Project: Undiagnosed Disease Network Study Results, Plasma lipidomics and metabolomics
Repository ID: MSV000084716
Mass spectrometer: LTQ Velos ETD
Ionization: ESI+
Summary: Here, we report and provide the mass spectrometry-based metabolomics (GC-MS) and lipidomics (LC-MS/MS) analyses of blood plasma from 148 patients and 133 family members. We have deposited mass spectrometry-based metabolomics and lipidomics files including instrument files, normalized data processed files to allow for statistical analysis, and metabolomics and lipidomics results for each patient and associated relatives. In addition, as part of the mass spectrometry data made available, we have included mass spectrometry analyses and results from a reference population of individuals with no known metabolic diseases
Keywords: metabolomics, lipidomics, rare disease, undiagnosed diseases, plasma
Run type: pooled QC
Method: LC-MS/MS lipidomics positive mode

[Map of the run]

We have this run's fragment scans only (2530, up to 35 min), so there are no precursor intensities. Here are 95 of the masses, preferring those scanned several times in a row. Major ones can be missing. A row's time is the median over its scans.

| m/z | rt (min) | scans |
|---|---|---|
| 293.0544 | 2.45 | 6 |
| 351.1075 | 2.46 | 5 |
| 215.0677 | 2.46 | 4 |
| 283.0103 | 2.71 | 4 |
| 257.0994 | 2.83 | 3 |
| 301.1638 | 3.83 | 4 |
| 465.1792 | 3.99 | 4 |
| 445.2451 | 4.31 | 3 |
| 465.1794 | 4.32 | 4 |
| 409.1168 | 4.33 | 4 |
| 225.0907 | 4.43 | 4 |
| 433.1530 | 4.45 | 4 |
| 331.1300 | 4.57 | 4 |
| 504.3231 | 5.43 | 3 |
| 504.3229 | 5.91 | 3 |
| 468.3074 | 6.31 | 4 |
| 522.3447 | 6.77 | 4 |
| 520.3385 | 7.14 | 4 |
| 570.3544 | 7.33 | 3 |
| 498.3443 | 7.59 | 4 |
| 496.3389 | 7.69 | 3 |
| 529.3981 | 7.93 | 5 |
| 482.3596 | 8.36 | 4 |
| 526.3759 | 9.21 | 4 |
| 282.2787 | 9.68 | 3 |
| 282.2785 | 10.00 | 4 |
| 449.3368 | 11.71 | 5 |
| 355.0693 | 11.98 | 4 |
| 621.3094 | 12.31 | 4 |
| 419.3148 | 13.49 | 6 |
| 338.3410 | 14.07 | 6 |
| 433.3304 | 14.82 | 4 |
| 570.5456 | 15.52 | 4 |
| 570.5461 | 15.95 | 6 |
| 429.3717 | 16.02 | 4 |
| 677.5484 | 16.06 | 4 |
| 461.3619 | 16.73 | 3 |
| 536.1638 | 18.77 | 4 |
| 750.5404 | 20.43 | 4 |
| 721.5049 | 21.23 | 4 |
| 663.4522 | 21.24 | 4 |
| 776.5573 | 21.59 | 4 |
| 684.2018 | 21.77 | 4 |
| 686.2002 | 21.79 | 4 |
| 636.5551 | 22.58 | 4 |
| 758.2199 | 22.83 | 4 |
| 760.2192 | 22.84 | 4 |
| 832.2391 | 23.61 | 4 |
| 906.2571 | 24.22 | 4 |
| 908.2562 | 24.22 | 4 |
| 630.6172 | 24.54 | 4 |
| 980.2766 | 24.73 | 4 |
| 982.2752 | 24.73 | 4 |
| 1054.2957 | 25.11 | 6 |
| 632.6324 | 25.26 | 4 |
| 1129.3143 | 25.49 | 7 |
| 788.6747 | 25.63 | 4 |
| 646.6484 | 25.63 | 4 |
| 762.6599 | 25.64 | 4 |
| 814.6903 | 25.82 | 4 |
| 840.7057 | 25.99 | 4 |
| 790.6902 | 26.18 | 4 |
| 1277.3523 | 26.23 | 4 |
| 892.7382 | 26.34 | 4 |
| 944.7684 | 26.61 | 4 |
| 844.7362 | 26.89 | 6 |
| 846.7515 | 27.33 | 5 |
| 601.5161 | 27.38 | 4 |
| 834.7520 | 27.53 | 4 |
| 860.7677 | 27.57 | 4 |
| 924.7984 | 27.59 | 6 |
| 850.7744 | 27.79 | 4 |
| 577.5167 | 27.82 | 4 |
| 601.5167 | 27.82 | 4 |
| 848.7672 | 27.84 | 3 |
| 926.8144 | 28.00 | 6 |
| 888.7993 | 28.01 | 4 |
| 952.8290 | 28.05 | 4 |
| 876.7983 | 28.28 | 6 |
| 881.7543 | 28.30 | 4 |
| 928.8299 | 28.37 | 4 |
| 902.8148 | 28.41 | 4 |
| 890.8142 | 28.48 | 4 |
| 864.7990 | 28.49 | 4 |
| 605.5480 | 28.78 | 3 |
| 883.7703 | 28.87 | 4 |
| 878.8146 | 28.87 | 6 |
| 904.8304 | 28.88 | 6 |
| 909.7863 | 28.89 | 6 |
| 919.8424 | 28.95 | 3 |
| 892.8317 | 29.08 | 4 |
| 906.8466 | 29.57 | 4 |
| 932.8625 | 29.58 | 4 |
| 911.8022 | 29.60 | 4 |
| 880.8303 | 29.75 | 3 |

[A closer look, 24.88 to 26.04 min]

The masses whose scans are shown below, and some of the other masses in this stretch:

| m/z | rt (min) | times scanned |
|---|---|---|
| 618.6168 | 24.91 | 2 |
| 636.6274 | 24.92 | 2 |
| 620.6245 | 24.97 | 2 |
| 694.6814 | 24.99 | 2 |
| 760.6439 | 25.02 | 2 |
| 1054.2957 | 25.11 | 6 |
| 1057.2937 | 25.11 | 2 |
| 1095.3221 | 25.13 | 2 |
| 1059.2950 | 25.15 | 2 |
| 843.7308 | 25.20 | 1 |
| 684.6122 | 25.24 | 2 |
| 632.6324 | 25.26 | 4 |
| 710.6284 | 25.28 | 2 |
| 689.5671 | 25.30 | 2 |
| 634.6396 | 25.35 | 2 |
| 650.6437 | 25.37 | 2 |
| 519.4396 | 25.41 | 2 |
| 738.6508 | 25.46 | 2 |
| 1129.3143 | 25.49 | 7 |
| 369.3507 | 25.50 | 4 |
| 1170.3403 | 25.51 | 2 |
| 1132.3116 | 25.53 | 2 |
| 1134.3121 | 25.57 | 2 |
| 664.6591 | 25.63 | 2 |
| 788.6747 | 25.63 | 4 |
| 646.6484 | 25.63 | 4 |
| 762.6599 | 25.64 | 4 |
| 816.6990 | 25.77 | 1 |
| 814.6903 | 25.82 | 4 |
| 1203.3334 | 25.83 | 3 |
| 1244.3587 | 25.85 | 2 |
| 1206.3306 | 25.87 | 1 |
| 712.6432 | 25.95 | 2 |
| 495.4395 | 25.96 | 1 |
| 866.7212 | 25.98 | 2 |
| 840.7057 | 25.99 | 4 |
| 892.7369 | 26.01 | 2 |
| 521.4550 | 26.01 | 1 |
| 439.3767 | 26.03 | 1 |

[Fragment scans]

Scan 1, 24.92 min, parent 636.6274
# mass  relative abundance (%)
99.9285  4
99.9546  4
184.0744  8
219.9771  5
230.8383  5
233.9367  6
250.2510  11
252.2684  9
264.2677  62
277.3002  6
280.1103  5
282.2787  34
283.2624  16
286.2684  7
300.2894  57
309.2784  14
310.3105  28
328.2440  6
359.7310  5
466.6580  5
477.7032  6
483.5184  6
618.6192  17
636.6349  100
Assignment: Lipid: Cer 18:1;O2/23:0 (C41H81NO3, [M+H]+).
Peak assignments: 252.2684 C17H34N+; 264.2677 C18H34N+; 282.2787 C18H36NO+; 283.2624 C18H35O2+; 300.2894 C18H38NO2+; 309.2784 C20H37O2+; 310.3105 C20H40NO+; 618.6192 C41H80NO2+ (H2O lost); 636.6349 C41H82NO3+ (precursor)

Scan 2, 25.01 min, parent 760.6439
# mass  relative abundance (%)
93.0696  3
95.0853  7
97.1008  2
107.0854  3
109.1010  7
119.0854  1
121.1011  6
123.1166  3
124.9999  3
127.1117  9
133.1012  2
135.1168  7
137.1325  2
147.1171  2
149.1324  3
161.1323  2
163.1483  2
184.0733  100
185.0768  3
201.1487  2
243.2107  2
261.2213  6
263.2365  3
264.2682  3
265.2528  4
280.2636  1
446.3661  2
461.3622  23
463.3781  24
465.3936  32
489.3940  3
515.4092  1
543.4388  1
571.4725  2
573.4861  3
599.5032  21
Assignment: Level 3: TG 44:4 | C47H82O6 | [M+NH4]+.
Peak assignments: 95.0853 C7H11+; 109.1010 C8H13+; 121.1011 C9H13+; 127.1117 C8H15O+; 135.1168 C10H15+; 261.2213 C18H29O+; 265.2528 C18H33O+; 461.3622 C29H49O4+; 463.3781 C29H51O4+; 465.3936 C29H53O4+; 599.5032 C39H67O4+

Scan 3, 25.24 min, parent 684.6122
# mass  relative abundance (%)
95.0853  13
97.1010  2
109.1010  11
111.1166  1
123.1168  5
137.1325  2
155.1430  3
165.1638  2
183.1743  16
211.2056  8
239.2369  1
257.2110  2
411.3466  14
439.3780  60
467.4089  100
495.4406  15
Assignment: triacylglycerol; TG 38:0; C41H78O6; [M+NH4]+.
Peak assignments: 95.0853 C7H11+; 109.1010 C8H13+; 123.1168 C9H15+; 183.1743 C12H23O+; 211.2056 C14H27O+; 411.3466 C25H47O4+; 439.3780 C27H51O4+; 467.4089 C29H55O4+; 495.4406 C31H59O4+

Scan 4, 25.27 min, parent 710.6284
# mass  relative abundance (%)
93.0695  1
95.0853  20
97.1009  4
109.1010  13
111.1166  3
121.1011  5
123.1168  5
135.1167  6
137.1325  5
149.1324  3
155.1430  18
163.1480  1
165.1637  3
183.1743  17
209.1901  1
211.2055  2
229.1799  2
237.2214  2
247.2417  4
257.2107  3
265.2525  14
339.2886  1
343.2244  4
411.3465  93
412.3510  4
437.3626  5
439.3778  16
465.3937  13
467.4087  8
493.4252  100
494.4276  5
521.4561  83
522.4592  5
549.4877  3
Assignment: [M+NH4]+ of TG 40:1, C43H80O6 (rule-based lipid annotation).
Peak assignments: 95.0853 C7H11+; 97.1009 C7H13+; 109.1010 C8H13+; 121.1011 C9H13+; 123.1168 C9H15+; 135.1167 C10H15+; 137.1325 C10H17+; 155.1430 C10H19O+; 183.1743 C12H23O+; 265.2525 C18H33O+; 411.3465 C25H47O4+; 437.3626 C27H49O4+; 439.3778 C27H51O4+; 465.3937 C29H53O4+; 467.4087 C29H55O4+; 493.4252 C31H57O4+; 521.4561 C33H61O4+

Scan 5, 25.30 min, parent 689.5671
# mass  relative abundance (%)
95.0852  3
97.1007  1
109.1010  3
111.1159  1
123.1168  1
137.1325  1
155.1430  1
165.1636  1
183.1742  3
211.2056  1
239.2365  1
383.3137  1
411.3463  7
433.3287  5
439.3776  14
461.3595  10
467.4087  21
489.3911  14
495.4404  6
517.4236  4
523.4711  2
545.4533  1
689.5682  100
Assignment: Elutes with scan 3, and together they fit one molecule, C41H78O6, as [M+NH4]+ there and [M+Na]+ here. So this ion is probably C41H78NaO6+.
Peak assignments: 95.0852 C7H11+; 97.1007 C7H13+; 109.1010 C8H13+; 123.1168 C9H15+; 183.1742 C12H23O+; 211.2056 C14H27O+; 411.3463 C25H47O4+; 433.3287 C25H46NaO4+; 439.3776 C27H51O4+; 461.3595 C27H50NaO4+; 467.4087 C29H55O4+; 489.3911 C29H54NaO4+; 495.4404 C31H59O4+; 517.4236 C31H58NaO4+; 545.4533 C33H62NaO4+; 689.5682 C41H78NaO6+ (precursor)

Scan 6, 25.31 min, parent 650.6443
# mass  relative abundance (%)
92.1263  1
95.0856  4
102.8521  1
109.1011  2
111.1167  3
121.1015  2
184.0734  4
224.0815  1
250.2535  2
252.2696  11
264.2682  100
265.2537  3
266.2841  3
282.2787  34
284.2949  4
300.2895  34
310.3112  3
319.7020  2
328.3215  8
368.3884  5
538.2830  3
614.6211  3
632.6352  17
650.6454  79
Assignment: Fragments are those of a ceramide. Mass fits Cer 18:1;O2/24:0, C42H83NO3, as [M+H]+.
Peak assignments: 264.2682 C18H34N+; 282.2787 C18H36NO+; 284.2949 C18H38NO+; 300.2895 C18H38NO2+; 328.3215 C20H42NO2+; 368.3884 C24H50NO+; 632.6352 C42H82NO2+ (H2O lost); 650.6454 C42H84NO3+ (precursor)

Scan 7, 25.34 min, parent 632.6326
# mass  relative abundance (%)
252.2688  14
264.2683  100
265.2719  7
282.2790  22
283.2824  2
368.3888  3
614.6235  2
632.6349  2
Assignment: Ion formula C42H82NO2+; adduct and structure open. (p = 1.00). Likely class: Sphingolipids.
Peak assignments: 252.2688 C17H34N+; 264.2683 C18H34N+; 282.2790 C18H36NO+; 632.6349 C42H82NO2+ (precursor)

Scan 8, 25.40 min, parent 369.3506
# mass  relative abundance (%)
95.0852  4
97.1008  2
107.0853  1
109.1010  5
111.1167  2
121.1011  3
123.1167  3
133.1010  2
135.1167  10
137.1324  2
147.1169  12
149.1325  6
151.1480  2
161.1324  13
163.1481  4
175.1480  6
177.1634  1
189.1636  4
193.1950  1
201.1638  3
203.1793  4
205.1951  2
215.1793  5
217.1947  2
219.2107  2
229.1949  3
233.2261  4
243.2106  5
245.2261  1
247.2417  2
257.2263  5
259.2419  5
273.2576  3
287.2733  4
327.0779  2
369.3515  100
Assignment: Ion formula C27H45+; adduct and structure open. (p = 1.00). Likely class: Steroids and steroid derivatives.
Peak assignments: 95.0852 C7H11+; 97.1008 C7H13+; 107.0853 C8H11+; 109.1010 C8H13+; 111.1167 C8H15+; 121.1011 C9H13+; 123.1167 C9H15+; 133.1010 C10H13+; 135.1167 C10H15+; 137.1324 C10H17+; 147.1169 C11H15+; 149.1325 C11H17+; 151.1480 C11H19+; 161.1324 C12H17+; 163.1481 C12H19+; 175.1480 C13H19+; 177.1634 C13H21+; 189.1636 C14H21+; 193.1950 C14H25+; 201.1638 C15H21+; 203.1793 C15H23+; 205.1951 C15H25+; 215.1793 C16H23+; 217.1947 C16H25+; 219.2107 C16H27+; 229.1949 C17H25+; 233.2261 C17H29+; 243.2106 C18H27+; 245.2261 C18H29+; 247.2417 C18H31+; 257.2263 C19H29+; 259.2419 C19H31+; 273.2576 C20H33+ (C7H12 lost); 287.2733 C21H35+ (C6H10 lost); 369.3515 C27H45+ (precursor)

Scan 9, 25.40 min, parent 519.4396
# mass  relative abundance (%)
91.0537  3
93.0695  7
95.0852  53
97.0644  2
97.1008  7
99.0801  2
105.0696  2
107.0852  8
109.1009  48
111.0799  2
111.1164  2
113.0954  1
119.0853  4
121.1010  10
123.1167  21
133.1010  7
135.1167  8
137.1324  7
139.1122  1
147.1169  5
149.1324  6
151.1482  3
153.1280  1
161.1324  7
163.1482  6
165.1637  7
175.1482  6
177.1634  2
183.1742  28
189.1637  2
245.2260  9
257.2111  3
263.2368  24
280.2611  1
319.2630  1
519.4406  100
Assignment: Ion formula C33H59O4+; adduct and structure open. (p = 0.94). Likely class: Glycerolipids.
Peak assignments: 91.0537 C7H7+; 93.0695 C7H9+; 95.0852 C7H11+; 97.1008 C7H13+; 105.0696 C8H9+; 107.0852 C8H11+; 109.1009 C8H13+; 119.0853 C9H11+; 121.1010 C9H13+; 123.1167 C9H15+; 133.1010 C10H13+; 135.1167 C10H15+; 137.1324 C10H17+; 147.1169 C11H15+; 149.1324 C11H17+; 151.1482 C11H19+; 161.1324 C12H17+; 163.1482 C12H19+; 165.1637 C12H21+; 175.1482 C13H19+; 183.1742 C12H23O+; 189.1637 C14H21+; 245.2260 C18H29+; 257.2111 C15H29O3+; 263.2368 C18H31O+; 519.4406 C33H59O4+ (precursor)

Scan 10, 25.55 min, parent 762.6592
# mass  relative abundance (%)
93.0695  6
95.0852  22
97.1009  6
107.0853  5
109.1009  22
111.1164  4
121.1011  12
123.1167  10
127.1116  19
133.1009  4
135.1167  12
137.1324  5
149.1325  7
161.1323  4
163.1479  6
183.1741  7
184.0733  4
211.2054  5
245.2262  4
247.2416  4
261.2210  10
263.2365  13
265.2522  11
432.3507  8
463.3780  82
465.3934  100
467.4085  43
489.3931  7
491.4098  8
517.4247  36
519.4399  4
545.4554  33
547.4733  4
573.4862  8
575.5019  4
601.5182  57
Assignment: Level 3: TG 44:3 | C47H84O6 | [M+NH4]+. Sum composition; the individual chains are not resolved.
Peak assignments: 93.0695 C7H9+; 95.0852 C7H11+; 97.1009 C7H13+; 107.0853 C8H11+; 109.1009 C8H13+; 121.1011 C9H13+; 123.1167 C9H15+; 127.1116 C8H15O+; 133.1009 C10H13+; 135.1167 C10H15+; 137.1324 C10H17+; 149.1325 C11H17+; 161.1323 C12H17+; 163.1479 C12H19+; 183.1741 C12H23O+; 211.2054 C14H27O+; 245.2262 C18H29+; 247.2416 C18H31+; 261.2210 C18H29O+; 263.2365 C18H31O+; 265.2522 C18H33O+; 463.3780 C29H51O4+; 465.3934 C29H53O4+; 467.4085 C29H55O4+; 489.3931 C31H53O4+; 491.4098 C31H55O4+; 517.4247 C33H57O4+; 545.4554 C35H61O4+; 573.4862 C37H65O4+; 575.5019 C37H67O4+; 601.5182 C39H69O4+

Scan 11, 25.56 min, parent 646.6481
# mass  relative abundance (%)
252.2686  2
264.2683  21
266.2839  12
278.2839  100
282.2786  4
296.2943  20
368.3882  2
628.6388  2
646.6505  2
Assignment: Ion formula C43H84NO2+; adduct and structure open. (p = 0.99). Likely class: Sphingolipids.
Peak assignments: 264.2683 C18H34N+; 266.2839 C18H36N+; 278.2839 C19H36N+; 296.2943 C19H38NO+; 646.6505 C43H84NO2+ (precursor)

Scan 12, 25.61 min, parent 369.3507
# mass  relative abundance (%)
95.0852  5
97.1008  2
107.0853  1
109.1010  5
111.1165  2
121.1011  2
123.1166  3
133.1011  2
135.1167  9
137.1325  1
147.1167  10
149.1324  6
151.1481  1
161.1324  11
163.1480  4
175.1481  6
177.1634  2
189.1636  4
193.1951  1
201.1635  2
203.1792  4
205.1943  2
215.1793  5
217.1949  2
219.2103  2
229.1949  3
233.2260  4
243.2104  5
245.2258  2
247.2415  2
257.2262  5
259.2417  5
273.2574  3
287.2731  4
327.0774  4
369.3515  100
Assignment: Ion formula C27H45+; adduct and structure open. (p = 1.00). Likely class: Steroids and steroid derivatives.
Peak assignments: 95.0852 C7H11+; 97.1008 C7H13+; 107.0853 C8H11+; 109.1010 C8H13+; 111.1165 C8H15+; 121.1011 C9H13+; 123.1166 C9H15+; 133.1011 C10H13+; 135.1167 C10H15+; 137.1325 C10H17+; 147.1167 C11H15+; 149.1324 C11H17+; 151.1481 C11H19+; 161.1324 C12H17+; 163.1480 C12H19+; 175.1481 C13H19+; 177.1634 C13H21+; 189.1636 C14H21+; 193.1951 C14H25+; 201.1635 C15H21+; 203.1792 C15H23+; 205.1943 C15H25+; 215.1793 C16H23+; 217.1949 C16H25+; 219.2103 C16H27+; 229.1949 C17H25+; 233.2260 C17H29+; 243.2104 C18H27+; 245.2258 C18H29+; 247.2415 C18H31+; 257.2262 C19H29+; 259.2417 C19H31+; 273.2574 C20H33+ (C7H12 lost); 287.2731 C21H35+ (C6H10 lost); 369.3515 C27H45+ (precursor)

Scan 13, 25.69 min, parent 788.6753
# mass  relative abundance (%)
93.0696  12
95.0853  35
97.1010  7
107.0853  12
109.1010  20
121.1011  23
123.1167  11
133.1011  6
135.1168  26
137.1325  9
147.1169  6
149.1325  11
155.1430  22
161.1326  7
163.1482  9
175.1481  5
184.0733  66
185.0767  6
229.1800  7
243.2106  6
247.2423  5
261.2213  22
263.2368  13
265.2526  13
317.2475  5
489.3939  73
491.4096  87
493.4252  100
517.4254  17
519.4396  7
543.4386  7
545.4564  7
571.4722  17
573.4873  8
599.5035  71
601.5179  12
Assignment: Level 3: TG 46:4 | C49H86O6 | [M+NH4]+.
Peak assignments: 93.0696 C7H9+; 95.0853 C7H11+; 97.1010 C7H13+; 107.0853 C8H11+; 109.1010 C8H13+; 121.1011 C9H13+; 123.1167 C9H15+; 133.1011 C10H13+; 135.1168 C10H15+; 137.1325 C10H17+; 147.1169 C11H15+; 149.1325 C11H17+; 155.1430 C10H19O+; 161.1326 C12H17+; 163.1482 C12H19+; 175.1481 C13H19+; 229.1800 C13H25O3+; 243.2106 C18H27+; 247.2423 C18H31+; 261.2213 C18H29O+; 263.2368 C18H31O+; 265.2526 C18H33O+; 317.2475 C21H33O2+; 489.3939 C31H53O4+; 491.4096 C31H55O4+; 493.4252 C31H57O4+; 517.4254 C33H57O4+; 519.4396 C33H59O4+; 543.4386 C35H59O4+; 545.4564 C35H61O4+; 571.4722 C37H63O4+; 573.4873 C37H65O4+; 599.5035 C39H67O4+; 601.5179 C39H69O4+

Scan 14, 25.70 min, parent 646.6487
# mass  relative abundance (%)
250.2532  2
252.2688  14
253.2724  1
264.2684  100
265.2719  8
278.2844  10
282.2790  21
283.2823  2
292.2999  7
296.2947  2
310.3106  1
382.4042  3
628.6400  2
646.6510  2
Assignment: ceramide; Cer 18:1;O2/25:0; C43H85NO3; [M+H-H2O]+.
Peak assignments: 252.2688 C17H34N+; 264.2684 C18H34N+; 278.2844 C19H36N+; 282.2790 C18H36NO+; 292.2999 C20H38N+; 646.6510 C43H84NO2+ (precursor)

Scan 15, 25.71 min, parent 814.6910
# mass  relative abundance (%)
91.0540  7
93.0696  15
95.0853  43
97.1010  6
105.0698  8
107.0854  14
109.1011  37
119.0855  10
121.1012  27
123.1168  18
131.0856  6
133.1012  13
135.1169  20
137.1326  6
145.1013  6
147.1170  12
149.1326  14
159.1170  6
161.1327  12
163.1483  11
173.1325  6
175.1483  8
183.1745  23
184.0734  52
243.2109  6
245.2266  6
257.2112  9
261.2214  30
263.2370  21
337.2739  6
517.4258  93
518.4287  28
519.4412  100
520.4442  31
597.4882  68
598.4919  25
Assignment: Level 3: TG 48:5 | C51H88O6 | [M+NH4]+.
Peak assignments: 91.0540 C7H7+; 93.0696 C7H9+; 95.0853 C7H11+; 97.1010 C7H13+; 105.0698 C8H9+; 107.0854 C8H11+; 109.1011 C8H13+; 119.0855 C9H11+; 121.1012 C9H13+; 123.1168 C9H15+; 131.0856 C10H11+; 133.1012 C10H13+; 135.1169 C10H15+; 137.1326 C10H17+; 145.1013 C11H13+; 147.1170 C11H15+; 149.1326 C11H17+; 159.1170 C12H15+; 161.1327 C12H17+; 163.1483 C12H19+; 173.1325 C13H17+; 175.1483 C13H19+; 183.1745 C12H23O+; 243.2109 C18H27+; 245.2266 C18H29+; 257.2112 C15H29O3+; 261.2214 C18H29O+; 263.2370 C18H31O+; 337.2739 C21H37O3+; 517.4258 C33H57O4+; 519.4412 C33H59O4+; 597.4882 C39H65O4+

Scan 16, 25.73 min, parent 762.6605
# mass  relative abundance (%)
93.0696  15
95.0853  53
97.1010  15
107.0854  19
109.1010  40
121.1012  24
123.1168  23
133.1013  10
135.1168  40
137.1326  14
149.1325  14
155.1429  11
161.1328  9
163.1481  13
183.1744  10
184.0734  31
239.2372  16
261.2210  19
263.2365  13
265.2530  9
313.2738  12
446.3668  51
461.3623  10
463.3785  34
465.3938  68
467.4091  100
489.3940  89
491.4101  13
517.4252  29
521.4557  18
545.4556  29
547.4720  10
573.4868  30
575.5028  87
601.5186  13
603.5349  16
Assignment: Lipid: TG 44:3 (C47H84O6, [M+NH4]+).
Peak assignments: 93.0696 C7H9+; 95.0853 C7H11+; 97.1010 C7H13+; 107.0854 C8H11+; 109.1010 C8H13+; 121.1012 C9H13+; 123.1168 C9H15+; 133.1013 C10H13+; 135.1168 C10H15+; 137.1326 C10H17+; 149.1325 C11H17+; 155.1429 C10H19O+; 161.1328 C12H17+; 163.1481 C12H19+; 183.1744 C12H23O+; 239.2372 C16H31O+; 261.2210 C18H29O+; 263.2365 C18H31O+; 265.2530 C18H33O+; 313.2738 C19H37O3+; 461.3623 C29H49O4+; 463.3785 C29H51O4+; 465.3938 C29H53O4+; 467.4091 C29H55O4+; 489.3940 C31H53O4+; 491.4101 C31H55O4+; 517.4252 C33H57O4+; 521.4557 C33H61O4+; 545.4556 C35H61O4+; 547.4720 C35H63O4+; 573.4868 C37H65O4+; 575.5028 C37H67O4+; 601.5186 C39H69O4+; 603.5349 C39H71O4+

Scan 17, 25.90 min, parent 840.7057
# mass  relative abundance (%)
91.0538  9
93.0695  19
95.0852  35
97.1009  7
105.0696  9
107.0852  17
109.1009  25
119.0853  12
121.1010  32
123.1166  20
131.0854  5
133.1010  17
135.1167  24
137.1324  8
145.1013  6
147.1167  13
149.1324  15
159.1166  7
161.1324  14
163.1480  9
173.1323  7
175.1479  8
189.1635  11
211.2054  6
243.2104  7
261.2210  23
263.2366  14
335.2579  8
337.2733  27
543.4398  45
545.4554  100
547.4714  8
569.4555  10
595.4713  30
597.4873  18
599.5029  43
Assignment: [M+NH4]+ of TG 50:6, C53H90O6 (rule-based lipid annotation).
Peak assignments: 91.0538 C7H7+; 93.0695 C7H9+; 95.0852 C7H11+; 97.1009 C7H13+; 105.0696 C8H9+; 107.0852 C8H11+; 109.1009 C8H13+; 119.0853 C9H11+; 121.1010 C9H13+; 123.1166 C9H15+; 131.0854 C10H11+; 133.1010 C10H13+; 135.1167 C10H15+; 137.1324 C10H17+; 145.1013 C11H13+; 147.1167 C11H15+; 149.1324 C11H17+; 159.1166 C12H15+; 161.1324 C12H17+; 163.1480 C12H19+; 173.1323 C13H17+; 175.1479 C13H19+; 189.1635 C14H21+; 211.2054 C14H27O+; 243.2104 C18H27+; 261.2210 C18H29O+; 263.2366 C18H31O+; 335.2579 C21H35O3+; 337.2733 C21H37O3+; 543.4398 C35H59O4+; 545.4554 C35H61O4+; 547.4714 C35H63O4+; 569.4555 C37H61O4+; 595.4713 C39H63O4+; 597.4873 C39H65O4+; 599.5029 C39H67O4+

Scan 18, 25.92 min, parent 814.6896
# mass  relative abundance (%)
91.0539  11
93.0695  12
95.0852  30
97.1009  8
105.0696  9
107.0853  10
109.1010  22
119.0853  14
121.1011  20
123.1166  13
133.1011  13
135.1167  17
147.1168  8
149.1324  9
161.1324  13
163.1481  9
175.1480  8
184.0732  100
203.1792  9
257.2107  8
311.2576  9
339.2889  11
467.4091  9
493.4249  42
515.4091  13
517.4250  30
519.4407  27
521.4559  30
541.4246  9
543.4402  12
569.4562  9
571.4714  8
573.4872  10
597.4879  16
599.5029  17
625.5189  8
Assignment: Lipid: TG 48:5 (C51H88O6, [M+NH4]+).
Peak assignments: 91.0539 C7H7+; 93.0695 C7H9+; 95.0852 C7H11+; 97.1009 C7H13+; 105.0696 C8H9+; 107.0853 C8H11+; 109.1010 C8H13+; 119.0853 C9H11+; 121.1011 C9H13+; 123.1166 C9H15+; 133.1011 C10H13+; 135.1167 C10H15+; 147.1168 C11H15+; 149.1324 C11H17+; 161.1324 C12H17+; 163.1481 C12H19+; 175.1480 C13H19+; 203.1792 C15H23+; 257.2107 C15H29O3+; 311.2576 C19H35O3+; 339.2889 C21H39O3+; 467.4091 C29H55O4+; 493.4249 C31H57O4+; 515.4091 C33H55O4+; 517.4250 C33H57O4+; 519.4407 C33H59O4+; 521.4559 C33H61O4+; 541.4246 C35H57O4+; 543.4402 C35H59O4+; 569.4562 C37H61O4+; 571.4714 C37H63O4+; 573.4872 C37H65O4+; 597.4879 C39H65O4+; 599.5029 C39H67O4+; 625.5189 C41H69O4+

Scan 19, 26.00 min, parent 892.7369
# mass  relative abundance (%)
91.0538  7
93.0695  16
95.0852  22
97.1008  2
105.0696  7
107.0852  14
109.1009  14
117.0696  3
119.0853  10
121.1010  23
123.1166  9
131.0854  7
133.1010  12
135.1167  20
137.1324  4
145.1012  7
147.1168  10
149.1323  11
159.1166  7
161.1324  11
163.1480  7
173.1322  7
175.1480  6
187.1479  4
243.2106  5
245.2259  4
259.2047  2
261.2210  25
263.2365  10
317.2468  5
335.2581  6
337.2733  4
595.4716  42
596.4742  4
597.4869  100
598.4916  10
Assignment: Level 3: TG 54:8 | C57H94O6 | [M+NH4]+.
Peak assignments: 91.0538 C7H7+; 93.0695 C7H9+; 95.0852 C7H11+; 105.0696 C8H9+; 107.0852 C8H11+; 109.1009 C8H13+; 119.0853 C9H11+; 121.1010 C9H13+; 123.1166 C9H15+; 131.0854 C10H11+; 133.1010 C10H13+; 135.1167 C10H15+; 137.1324 C10H17+; 145.1012 C11H13+; 147.1168 C11H15+; 149.1323 C11H17+; 159.1166 C12H15+; 161.1324 C12H17+; 163.1480 C12H19+; 173.1322 C13H17+; 175.1480 C13H19+; 243.2106 C18H27+; 261.2210 C18H29O+; 263.2365 C18H31O+; 317.2468 C21H33O2+; 335.2581 C21H35O3+; 595.4716 C39H63O4+; 597.4869 C39H65O4+

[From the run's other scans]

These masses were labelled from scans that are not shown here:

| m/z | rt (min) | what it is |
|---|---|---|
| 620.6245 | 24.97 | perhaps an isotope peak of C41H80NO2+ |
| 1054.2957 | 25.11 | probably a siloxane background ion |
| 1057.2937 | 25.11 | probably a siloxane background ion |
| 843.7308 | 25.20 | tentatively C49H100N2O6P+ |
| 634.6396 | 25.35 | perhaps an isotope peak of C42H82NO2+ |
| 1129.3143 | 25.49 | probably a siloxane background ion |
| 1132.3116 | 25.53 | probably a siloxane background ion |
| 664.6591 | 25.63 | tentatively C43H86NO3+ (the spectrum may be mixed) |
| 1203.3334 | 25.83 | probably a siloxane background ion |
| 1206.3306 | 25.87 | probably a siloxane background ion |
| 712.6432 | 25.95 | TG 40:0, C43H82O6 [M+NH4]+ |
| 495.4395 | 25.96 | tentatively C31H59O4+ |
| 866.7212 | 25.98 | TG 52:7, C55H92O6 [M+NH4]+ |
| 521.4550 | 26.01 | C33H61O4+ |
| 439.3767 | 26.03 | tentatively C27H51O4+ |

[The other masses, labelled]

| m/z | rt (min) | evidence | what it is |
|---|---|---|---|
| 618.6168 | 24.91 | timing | probably [M+H-H2O]+ of the molecule that gives 636.6274 (Cer 18:1;O2/23:0) |
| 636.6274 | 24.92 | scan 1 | Cer 18:1;O2/23:0, C41H81NO3 [M+H]+ |
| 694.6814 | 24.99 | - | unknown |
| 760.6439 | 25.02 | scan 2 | TG 44:4, C47H82O6 [M+NH4]+ |
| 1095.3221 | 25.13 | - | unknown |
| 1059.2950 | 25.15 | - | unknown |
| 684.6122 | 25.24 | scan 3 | TG 38:0, C41H78O6 [M+NH4]+ |
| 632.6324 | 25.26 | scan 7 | C42H82NO2+ |
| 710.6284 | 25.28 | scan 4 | TG 40:1, C43H80O6 [M+NH4]+ |
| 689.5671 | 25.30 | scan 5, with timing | probably [M+Na]+ of the molecule that gives 684.6122 (TG 38:0) |
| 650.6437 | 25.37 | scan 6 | Cer 18:1;O2/24:0, C42H83NO3 [M+H]+ |
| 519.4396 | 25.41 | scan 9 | C33H59O4+ |
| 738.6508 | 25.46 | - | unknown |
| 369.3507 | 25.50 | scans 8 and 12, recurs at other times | C27H45+ (perhaps background, or a peak's tail) |
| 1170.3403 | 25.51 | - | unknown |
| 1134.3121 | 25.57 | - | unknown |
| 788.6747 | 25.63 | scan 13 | TG 46:4, C49H86O6 [M+NH4]+ |
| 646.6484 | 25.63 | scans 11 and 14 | Cer 18:1;O2/25:0, C43H85NO3 [M+H-H2O]+ |
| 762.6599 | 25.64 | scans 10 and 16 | TG 44:3, C47H84O6 [M+NH4]+ |
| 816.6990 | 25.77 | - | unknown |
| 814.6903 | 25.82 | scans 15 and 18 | TG 48:5, C51H88O6 [M+NH4]+ |
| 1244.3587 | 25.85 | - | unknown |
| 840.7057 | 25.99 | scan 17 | TG 50:6, C53H90O6 [M+NH4]+ |
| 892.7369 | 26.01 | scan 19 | TG 54:8, C57H94O6 [M+NH4]+ |

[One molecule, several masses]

- At 24.92 min, 2 masses probably come from one molecule, Cer 18:1;O2/23:0 (C41H81NO3): 636.6274 [M+H]+ and 618.6168 [M+H-H2O]+.
- At 25.24 min, 2 masses probably come from one molecule, TG 38:0 (C41H78O6): 684.6122 [M+NH4]+ and 689.5671 [M+Na]+.